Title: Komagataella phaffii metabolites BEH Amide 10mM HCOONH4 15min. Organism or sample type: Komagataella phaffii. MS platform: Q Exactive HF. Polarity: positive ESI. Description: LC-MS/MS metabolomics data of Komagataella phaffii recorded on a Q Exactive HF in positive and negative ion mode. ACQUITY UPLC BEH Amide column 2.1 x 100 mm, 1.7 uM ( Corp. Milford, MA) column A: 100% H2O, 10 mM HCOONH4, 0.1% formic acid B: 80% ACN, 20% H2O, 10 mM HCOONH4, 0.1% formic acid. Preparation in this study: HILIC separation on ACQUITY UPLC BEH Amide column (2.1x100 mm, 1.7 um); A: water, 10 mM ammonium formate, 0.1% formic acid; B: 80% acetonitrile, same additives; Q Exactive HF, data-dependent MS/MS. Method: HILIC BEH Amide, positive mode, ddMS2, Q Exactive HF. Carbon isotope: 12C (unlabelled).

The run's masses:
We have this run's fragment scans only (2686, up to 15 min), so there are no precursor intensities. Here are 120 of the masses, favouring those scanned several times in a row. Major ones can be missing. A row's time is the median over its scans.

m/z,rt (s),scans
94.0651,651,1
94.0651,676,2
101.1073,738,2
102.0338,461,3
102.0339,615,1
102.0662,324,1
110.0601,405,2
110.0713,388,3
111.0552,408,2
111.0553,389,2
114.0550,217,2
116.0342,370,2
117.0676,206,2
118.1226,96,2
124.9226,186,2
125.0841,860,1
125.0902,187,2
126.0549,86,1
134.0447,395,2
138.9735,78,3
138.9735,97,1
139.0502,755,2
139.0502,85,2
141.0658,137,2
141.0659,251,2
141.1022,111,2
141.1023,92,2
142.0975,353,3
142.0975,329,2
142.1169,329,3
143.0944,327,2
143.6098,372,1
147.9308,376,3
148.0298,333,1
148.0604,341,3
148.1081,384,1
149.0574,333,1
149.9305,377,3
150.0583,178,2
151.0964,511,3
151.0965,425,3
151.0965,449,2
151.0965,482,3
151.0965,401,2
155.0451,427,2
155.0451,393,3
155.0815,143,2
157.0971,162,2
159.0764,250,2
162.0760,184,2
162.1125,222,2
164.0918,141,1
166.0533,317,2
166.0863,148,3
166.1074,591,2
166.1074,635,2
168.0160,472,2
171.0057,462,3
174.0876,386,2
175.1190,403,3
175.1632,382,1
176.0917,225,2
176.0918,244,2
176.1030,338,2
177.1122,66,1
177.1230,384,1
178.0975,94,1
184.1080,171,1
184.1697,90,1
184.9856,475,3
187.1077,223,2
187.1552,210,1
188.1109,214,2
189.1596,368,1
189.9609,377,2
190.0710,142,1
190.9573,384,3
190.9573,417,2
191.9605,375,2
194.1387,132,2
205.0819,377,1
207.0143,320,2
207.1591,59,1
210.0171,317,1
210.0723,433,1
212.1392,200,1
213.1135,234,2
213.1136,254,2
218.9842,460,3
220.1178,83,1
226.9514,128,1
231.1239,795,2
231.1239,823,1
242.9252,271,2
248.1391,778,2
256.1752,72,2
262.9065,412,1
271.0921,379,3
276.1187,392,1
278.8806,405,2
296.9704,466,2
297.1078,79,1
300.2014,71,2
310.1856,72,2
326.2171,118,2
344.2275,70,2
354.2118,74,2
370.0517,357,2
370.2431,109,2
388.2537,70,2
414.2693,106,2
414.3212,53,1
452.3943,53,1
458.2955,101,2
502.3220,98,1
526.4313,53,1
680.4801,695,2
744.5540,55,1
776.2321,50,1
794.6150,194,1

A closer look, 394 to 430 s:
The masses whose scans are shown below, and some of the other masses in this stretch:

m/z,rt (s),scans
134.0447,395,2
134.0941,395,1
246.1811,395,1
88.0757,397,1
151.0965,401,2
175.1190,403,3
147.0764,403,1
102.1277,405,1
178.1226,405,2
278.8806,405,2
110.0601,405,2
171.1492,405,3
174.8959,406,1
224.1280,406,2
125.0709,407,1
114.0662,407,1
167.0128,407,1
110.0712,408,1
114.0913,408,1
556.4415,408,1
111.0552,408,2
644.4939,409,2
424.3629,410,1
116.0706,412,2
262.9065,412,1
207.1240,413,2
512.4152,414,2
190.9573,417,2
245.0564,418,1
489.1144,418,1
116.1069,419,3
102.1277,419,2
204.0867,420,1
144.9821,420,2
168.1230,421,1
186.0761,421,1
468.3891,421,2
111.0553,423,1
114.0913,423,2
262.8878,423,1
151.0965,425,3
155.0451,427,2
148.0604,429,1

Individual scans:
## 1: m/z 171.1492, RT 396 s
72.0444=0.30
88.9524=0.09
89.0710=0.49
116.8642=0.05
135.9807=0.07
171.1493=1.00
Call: Fragments: 89.0710 C3H9N2O+, 72.0444 C3H6NO+. Ion C9H19N2O+, likely [M+H]+ of C9H18N2O; structure open.
Chance of each structure for C9H18N2O [M+H]+: 3-Cyclohexyl-1,1-dimethylurea, CN(C)C(=O)NC1CCCCC1 28%; none of these 72%

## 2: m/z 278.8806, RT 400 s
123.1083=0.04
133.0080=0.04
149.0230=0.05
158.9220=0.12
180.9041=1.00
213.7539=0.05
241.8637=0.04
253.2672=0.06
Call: Likely inorganic or metal-containing ion.

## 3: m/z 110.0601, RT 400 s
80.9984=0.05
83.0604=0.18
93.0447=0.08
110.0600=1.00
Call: Tentative composition C6H8NO+.

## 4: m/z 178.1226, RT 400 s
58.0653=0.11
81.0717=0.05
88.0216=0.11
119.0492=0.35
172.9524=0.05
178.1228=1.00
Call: Peaks explained: 119.0492 C8H7O+, 58.0653 C3H8N+. Ion C11H16NO+, likely [M+H]+ of C11H15NO; structure open.

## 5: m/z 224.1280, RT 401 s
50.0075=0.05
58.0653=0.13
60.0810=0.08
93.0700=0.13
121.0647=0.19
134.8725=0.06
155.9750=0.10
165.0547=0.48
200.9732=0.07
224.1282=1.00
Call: Fragment formulas: 165.0547 C9H9O3+, 121.0647 C8H9O+, 93.0700 C7H9+, 60.0810 C3H10N+, 58.0653 C3H8N+. The ion is C12H18NO3+.

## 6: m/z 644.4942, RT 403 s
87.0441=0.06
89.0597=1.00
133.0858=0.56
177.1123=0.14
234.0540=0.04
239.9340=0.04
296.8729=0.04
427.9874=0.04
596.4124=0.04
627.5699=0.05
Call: Fragment formulas: 177.1123 C8H17O4+, 133.0858 C6H13O3+, 89.0597 C4H9O2+. Ion C32H70NO11+, likely [M+NH4]+ of C32H66O11; structure open. Likely class: Organooxygen compounds.
Chance of each structure for C32H66O11 [M+NH4]+: CCCCCCCCCCCCOCCOCCOCCOCCOCCOCCOCCOCCOCCOCCO 20%; CC(C)CC(C)CC(CC(C)C)OCCOCCOCCOCCOCCOCCOCCOCCOCCOCCO 6%; CCCCCCCCCCC(C)OCCOCCOCCOCCOCCOCCOCCOCCOCCOCCO (in silico) 4%; none of these 70%

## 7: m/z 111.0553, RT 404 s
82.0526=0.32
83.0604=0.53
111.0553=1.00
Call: Neutral losses: CO to 83.0604. [M+H]+ of C5H6N2O, probably Imidazole-4-acetaldehyde, O=CCc1c[nH]cn1. Likely class: Azoles.
Chance of each structure for C5H6N2O [M+H]+: Imidazole-4-acetaldehyde, O=CCc1c[nH]cn1 74%; none of these 26%

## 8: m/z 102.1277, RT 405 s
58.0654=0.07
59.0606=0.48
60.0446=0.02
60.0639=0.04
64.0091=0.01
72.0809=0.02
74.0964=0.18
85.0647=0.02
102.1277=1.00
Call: Neutral losses: C2H4 to 74.0964. Assigned ions: 74.0964 C4H12N+, 72.0809 C4H10N+, 58.0654 C3H8N+. The ion is C6H16N+.

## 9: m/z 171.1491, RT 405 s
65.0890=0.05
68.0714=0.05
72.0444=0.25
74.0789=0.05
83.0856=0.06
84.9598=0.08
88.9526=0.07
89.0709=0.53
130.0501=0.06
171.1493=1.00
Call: Assigned ions: 89.0709 C3H9N2O+, 83.0856 C6H11+, 72.0444 C3H6NO+. [M+H]+ of C9H18N2O; a weak lead is 3-Cyclohexyl-1,1-dimethylurea, CN(C)C(=O)NC1CCCCC1 or something close to it.
Chance of each structure for C9H18N2O [M+H]+: 3-Cyclohexyl-1,1-dimethylurea, CN(C)C(=O)NC1CCCCC1 32%; none of these 68%

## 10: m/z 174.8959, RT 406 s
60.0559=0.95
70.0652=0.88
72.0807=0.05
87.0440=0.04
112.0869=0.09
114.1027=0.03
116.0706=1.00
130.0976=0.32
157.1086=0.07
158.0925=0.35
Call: Unassigned.

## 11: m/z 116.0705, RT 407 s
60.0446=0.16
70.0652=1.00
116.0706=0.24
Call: The ion is C5H10NO2+. Likely class: Carboxylic acids and derivatives.

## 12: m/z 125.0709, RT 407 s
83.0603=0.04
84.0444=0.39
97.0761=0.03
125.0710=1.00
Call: The ion is C6H9N2O+.

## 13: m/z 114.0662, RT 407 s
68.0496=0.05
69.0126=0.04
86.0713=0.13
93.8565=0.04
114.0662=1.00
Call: Neutral losses: CO to 86.0713. Ion C4H8N3O+, likely [M+H]+ of C4H7N3O; structure open.

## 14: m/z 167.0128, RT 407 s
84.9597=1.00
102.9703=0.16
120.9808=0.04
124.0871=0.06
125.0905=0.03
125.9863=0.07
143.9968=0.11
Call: Likely inorganic or metal-containing ion.

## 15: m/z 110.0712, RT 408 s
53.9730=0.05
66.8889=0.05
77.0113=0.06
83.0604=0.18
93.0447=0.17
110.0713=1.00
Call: Fragment formulas: 93.0447 C5H5N2+, 83.0604 C4H7N2+. Ion C5H8N3+, likely [M+H]+ of C5H7N3; structure open.
Chance of each structure for C5H7N3 [M+H]+: 2,3-Diaminopyridine, Nc1cccnc1N 46%; none of these 54%

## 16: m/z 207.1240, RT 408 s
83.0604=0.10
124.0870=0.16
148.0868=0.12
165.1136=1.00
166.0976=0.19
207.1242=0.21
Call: Neutral losses: C2H2O to 165.1136. Fragment formulas: 166.0976 C8H12N3O+, 165.1136 C8H13N4+. Ion C10H15N4O+, likely [M+H]+ of C10H14N4O; structure open.

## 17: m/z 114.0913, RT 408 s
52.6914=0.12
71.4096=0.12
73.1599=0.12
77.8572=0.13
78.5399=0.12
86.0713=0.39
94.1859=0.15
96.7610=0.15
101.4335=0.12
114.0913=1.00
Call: The ion is C6H12NO+. This scan alone may not settle the call.

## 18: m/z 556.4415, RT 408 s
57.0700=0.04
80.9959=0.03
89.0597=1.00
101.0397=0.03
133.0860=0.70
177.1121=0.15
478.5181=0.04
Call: [M+NH4]+ of C28H58O9; a weak lead is Octaethylene glycol monododecyl ether, CCCCCCCCCCCCOCCOCCOCCOCCOCCOCCOCCOCCO or something close to it. Likely class: Organooxygen compounds.
Chance of each structure for C28H58O9 [M+NH4]+: Octaethylene glycol monododecyl ether, CCCCCCCCCCCCOCCOCCOCCOCCOCCOCCOCCOCCO 41%; none of these 59%

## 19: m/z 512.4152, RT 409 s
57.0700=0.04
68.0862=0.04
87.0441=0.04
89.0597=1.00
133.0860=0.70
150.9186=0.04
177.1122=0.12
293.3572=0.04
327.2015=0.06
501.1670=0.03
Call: Assigned ions: 177.1122 C8H17O4+, 133.0860 C6H13O3+, 89.0597 C4H9O2+. Ion C26H58NO8+, likely [M+NH4]+ of C26H54O8; structure open. Likely class: Organooxygen compounds.

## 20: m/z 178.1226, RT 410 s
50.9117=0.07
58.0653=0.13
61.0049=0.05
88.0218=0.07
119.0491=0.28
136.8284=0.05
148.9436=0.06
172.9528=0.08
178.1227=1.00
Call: Neutral losses: C3H9N to 119.0491. Ion C11H16NO+, likely [M+H]+ of C11H15NO; structure open. This scan alone may not settle the call.

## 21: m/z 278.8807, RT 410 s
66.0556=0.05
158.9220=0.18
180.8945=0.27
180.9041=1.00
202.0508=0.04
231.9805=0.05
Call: Likely inorganic or metal-containing ion.

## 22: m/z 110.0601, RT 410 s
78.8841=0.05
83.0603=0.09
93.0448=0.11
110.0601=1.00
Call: Tentative composition C6H8NO+.

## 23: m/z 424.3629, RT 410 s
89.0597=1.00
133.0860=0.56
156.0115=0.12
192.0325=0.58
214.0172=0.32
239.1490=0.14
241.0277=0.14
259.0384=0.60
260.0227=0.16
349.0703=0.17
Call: [M+NH4]+ of C22H46O6; a weak lead is Laureth-5, CCCCCCCCCCCCOCCOCCOCCOCCOCCO or something close to it. Some main peaks are unassigned, so the spectrum may be mixed.

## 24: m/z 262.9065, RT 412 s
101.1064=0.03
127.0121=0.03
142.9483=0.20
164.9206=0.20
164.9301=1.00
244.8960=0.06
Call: Likely inorganic or metal-containing ion.

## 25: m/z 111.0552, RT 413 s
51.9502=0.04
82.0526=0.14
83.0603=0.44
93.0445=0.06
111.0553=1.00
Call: Neutral losses: H2O to 93.0445, CO to 83.0603. [M+H]+ of C5H6N2O, probably Imidazole-4-acetaldehyde, O=CCc1c[nH]cn1. Likely class: Azoles.
Chance of each structure for C5H6N2O [M+H]+: Imidazole-4-acetaldehyde, O=CCc1c[nH]cn1 78%; none of these 22%

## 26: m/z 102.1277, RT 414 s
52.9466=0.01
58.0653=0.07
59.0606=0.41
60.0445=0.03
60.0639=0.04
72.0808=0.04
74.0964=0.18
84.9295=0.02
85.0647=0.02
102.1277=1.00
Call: Neutral losses: C2H4 to 74.0964. The ion is C6H16N+.

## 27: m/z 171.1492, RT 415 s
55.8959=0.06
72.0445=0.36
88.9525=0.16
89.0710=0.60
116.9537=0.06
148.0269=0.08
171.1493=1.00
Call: Assigned ions: 89.0710 C3H9N2O+, 72.0445 C3H6NO+. [M+H]+ of C9H18N2O; a weak lead is 3-Cyclohexyl-1,1-dimethylurea, CN(C)C(=O)NC1CCCCC1 or something close to it.
Chance of each structure for C9H18N2O [M+H]+: 3-Cyclohexyl-1,1-dimethylurea, CN(C)C(=O)NC1CCCCC1 32%; none of these 68%

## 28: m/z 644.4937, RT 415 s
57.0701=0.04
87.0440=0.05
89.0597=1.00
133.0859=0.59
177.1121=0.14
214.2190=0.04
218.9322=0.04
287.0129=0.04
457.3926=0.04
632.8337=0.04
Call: Ion C32H70NO11+, likely [M+NH4]+ of C32H66O11; structure open. Likely class: Organooxygen compounds.
Chance of each structure for C32H66O11 [M+NH4]+: CCCCCCCCCCCCOCCOCCOCCOCCOCCOCCOCCOCCOCCOCCO 20%; CC(C)CC(C)CC(CC(C)C)OCCOCCOCCOCCOCCOCCOCCOCCOCCOCCO 6%; CCCCCCCCCCC(C)OCCOCCOCCOCCOCCOCCOCCOCCOCCOCCO (in silico) 4%; none of these 70%

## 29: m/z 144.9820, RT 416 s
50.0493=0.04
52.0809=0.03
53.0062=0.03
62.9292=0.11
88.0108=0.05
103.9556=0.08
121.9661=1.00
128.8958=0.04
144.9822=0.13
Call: Likely inorganic or metal-containing ion.

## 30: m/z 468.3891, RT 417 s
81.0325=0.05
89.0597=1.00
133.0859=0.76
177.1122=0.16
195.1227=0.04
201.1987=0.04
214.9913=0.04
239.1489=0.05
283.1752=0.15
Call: Fragments: 283.1752 C12H27O7+, 81.0325 C5H5O+. Ion C24H54NO7+, likely [M+NH4]+ of C24H50O7; structure open. Likely class: Organooxygen compounds.
Chance of each structure for C24H50O7 [M+NH4]+: Hexaethylene glycol monododecyl ether, CCCCCCCCCCCCOCCOCCOCCOCCOCCOCCO 21%; CCCCCCCCCCC(C)OCCOCCOCCOCCOCCOCCO (in silico) 5%; none of these 74%

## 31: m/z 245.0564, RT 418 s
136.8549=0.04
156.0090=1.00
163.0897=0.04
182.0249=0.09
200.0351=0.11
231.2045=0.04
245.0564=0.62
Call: Neutral losses: CH3NO to 200.0351. Likely Cystathionine, NC(CCSCC(N)C(=O)O)C(=O)O or a close isomer (C7H14N2O4S, [M+Na]+). Likely class: Carboxylic acids and derivatives.
Chance of each structure for C7H14N2O4S [M+Na]+: Cystathionine, NC(CCSCC(N)C(=O)O)C(=O)O 22%; none of these 78%

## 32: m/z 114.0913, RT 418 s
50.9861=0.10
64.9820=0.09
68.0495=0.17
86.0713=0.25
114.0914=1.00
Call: Neutral losses: C2H6O to 68.0495. Ion C6H12NO+, likely [M+H]+ of C6H11NO; structure open.

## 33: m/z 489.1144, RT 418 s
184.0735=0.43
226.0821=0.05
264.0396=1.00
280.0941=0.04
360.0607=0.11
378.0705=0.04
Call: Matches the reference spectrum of Citicoline. Formula C14H27N4O11P2, ion [M]+, structure C[N+](C)(C)CCOP(=O)(O)OP(=O)(O)OCC1OC(n2ccc(N)nc2=O)C(O)C1O. Compound class: Nucleosides, nucleotides, and analogues / Pyrimidine nucleotides.

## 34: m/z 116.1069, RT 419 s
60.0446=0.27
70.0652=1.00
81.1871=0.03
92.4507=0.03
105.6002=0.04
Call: Neutral losses: C2H6O to 70.0652, C4H8 to 60.0446. The ion is C6H14NO+.

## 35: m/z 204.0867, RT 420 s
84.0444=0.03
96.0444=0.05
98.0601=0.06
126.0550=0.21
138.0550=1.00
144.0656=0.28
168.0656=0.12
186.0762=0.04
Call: The ion is C8H14NO5+. Likely class: Organooxygen compounds.

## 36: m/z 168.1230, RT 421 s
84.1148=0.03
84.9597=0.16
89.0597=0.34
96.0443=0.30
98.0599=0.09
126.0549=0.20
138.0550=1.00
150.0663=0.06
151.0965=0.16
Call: Neutral losses: NH3 to 151.0965. The ion is C6H18NO4+. This ion alone may not settle the call. Some main peaks are unassigned, so the spectrum may be mixed.

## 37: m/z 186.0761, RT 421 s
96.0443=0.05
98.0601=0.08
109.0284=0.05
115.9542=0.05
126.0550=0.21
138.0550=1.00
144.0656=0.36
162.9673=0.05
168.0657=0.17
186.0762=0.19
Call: The ion is C8H12NO4+. Likely class: Organooxygen compounds.

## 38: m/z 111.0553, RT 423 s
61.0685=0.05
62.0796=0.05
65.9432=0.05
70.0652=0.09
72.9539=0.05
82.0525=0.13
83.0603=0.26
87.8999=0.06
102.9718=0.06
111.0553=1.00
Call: Neutral losses: CO to 83.0603. The ion is C5H7N2O+. This scan alone may not settle the call.

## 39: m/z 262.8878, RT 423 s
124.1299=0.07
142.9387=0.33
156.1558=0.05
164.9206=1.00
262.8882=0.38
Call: Likely inorganic or metal-containing ion.

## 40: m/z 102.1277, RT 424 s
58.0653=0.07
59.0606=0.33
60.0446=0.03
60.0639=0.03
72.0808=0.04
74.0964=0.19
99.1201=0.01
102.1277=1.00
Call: Neutral losses: C2H4 to 74.0964. The ion is C6H16N+.

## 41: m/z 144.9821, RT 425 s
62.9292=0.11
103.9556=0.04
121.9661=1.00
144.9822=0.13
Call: Likely inorganic or metal-containing ion. This scan alone may not settle the call.

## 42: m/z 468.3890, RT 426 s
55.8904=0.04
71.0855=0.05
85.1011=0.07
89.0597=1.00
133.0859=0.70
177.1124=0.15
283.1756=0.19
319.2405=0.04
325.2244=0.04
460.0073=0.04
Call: Peaks explained: 283.1756 C12H27O7+, 85.1011 C6H13+, 71.0855 C5H11+. Ion C24H54NO7+, likely [M+NH4]+ of C24H50O7; structure open. Likely class: Organooxygen compounds.
Chance of each structure for C24H50O7 [M+NH4]+: Hexaethylene glycol monododecyl ether, CCCCCCCCCCCCOCCOCCOCCOCCOCCOCCO 9%; CCCCCCCCCCC(C)OCCOCCOCCOCCOCCOCCO (in silico) 5%; CCCCCCCC(CCCC)OCCOCCOCCOCCOCCOCCO 4%; none of these 82%

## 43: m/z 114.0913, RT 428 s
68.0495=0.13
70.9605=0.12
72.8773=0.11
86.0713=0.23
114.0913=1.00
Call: Neutral losses: C2H6O to 68.0495. Ion C6H12NO+, likely [M+H]+ of C6H11NO; structure open.

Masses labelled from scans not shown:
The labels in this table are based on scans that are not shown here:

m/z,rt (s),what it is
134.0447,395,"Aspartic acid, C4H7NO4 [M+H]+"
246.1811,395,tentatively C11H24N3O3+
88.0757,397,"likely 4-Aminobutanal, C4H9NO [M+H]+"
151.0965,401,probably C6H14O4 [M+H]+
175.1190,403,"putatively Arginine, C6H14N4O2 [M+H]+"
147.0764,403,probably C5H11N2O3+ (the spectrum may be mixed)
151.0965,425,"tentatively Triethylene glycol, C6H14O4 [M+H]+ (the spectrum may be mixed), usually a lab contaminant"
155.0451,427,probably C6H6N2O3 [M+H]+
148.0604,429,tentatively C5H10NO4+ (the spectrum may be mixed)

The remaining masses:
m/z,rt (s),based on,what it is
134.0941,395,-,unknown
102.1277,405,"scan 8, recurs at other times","probably C6H16N+ (perhaps background, or a peak's tail)"
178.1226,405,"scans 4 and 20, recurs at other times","probably C11H15NO [M+H]+ (perhaps background, or a peak's tail)"
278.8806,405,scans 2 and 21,probably an inorganic or metal-containing ion
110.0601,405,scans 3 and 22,tentatively C6H8NO+
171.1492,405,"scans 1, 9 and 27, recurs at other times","tentatively 3-Cyclohexyl-1,1-dimethylurea or an isomer, C9H18N2O [M+H]+ (perhaps background, or a peak's tail)"
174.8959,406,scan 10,unknown
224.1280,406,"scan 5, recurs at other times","C12H18NO3+ (perhaps background, or a peak's tail)"
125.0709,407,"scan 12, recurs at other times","C6H9N2O+ (perhaps background, or a peak's tail)"
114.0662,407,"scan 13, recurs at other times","probably C4H7N3O [M+H]+ (perhaps background, or a peak's tail)"
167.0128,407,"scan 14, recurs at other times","probably an inorganic or metal-containing ion (perhaps background, or a peak's tail)"
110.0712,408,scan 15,probably C5H7N3 [M+H]+
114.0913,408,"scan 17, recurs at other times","probably C6H12NO+ (perhaps background, or a peak's tail)"
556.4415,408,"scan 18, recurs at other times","tentatively Octaethylene glycol monododecyl ether or an isomer, C28H58O9 [M+NH4]+, usually a lab contaminant (perhaps background, or a peak's tail)"
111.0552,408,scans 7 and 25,"likely Imidazole-4-acetaldehyde, C5H6N2O [M+H]+"
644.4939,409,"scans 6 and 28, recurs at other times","probably C32H66O11 [M+NH4]+ (perhaps background, or a peak's tail)"
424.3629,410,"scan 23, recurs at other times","tentatively Laureth-5 or an isomer, C22H46O6 [M+NH4]+ (the spectrum may be mixed), usually a lab contaminant (perhaps background, or a peak's tail)"
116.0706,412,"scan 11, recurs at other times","C5H10NO2+ (perhaps background, or a peak's tail)"
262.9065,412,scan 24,probably an inorganic or metal-containing ion
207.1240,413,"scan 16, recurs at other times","probably C10H14N4O [M+H]+ (perhaps background, or a peak's tail)"
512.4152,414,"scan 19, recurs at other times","probably C26H54O8 [M+NH4]+ (perhaps background, or a peak's tail)"
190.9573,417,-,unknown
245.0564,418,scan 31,"likely Cystathionine or an isomer, C7H14N2O4S [M+Na]+"
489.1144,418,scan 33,"putatively Citicoline, C14H27N4O11P2 [M]+"
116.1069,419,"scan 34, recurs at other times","C6H14NO+ (perhaps background, or a peak's tail)"
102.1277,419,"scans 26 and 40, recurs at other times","probably C6H16N+ (perhaps background, or a peak's tail)"
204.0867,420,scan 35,C8H14NO5+
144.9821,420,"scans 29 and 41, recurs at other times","probably an inorganic or metal-containing ion (perhaps background, or a peak's tail)"
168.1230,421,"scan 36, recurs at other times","probably C6H18NO4+ (the spectrum may be mixed) (perhaps background, or a peak's tail)"
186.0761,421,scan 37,C8H12NO4+
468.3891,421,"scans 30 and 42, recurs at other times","probably C24H50O7 [M+NH4]+ (perhaps background, or a peak's tail)"
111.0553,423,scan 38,probably C5H7N2O+
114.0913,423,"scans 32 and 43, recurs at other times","probably C6H11NO [M+H]+ (perhaps background, or a peak's tail)"
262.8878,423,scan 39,probably an inorganic or metal-containing ion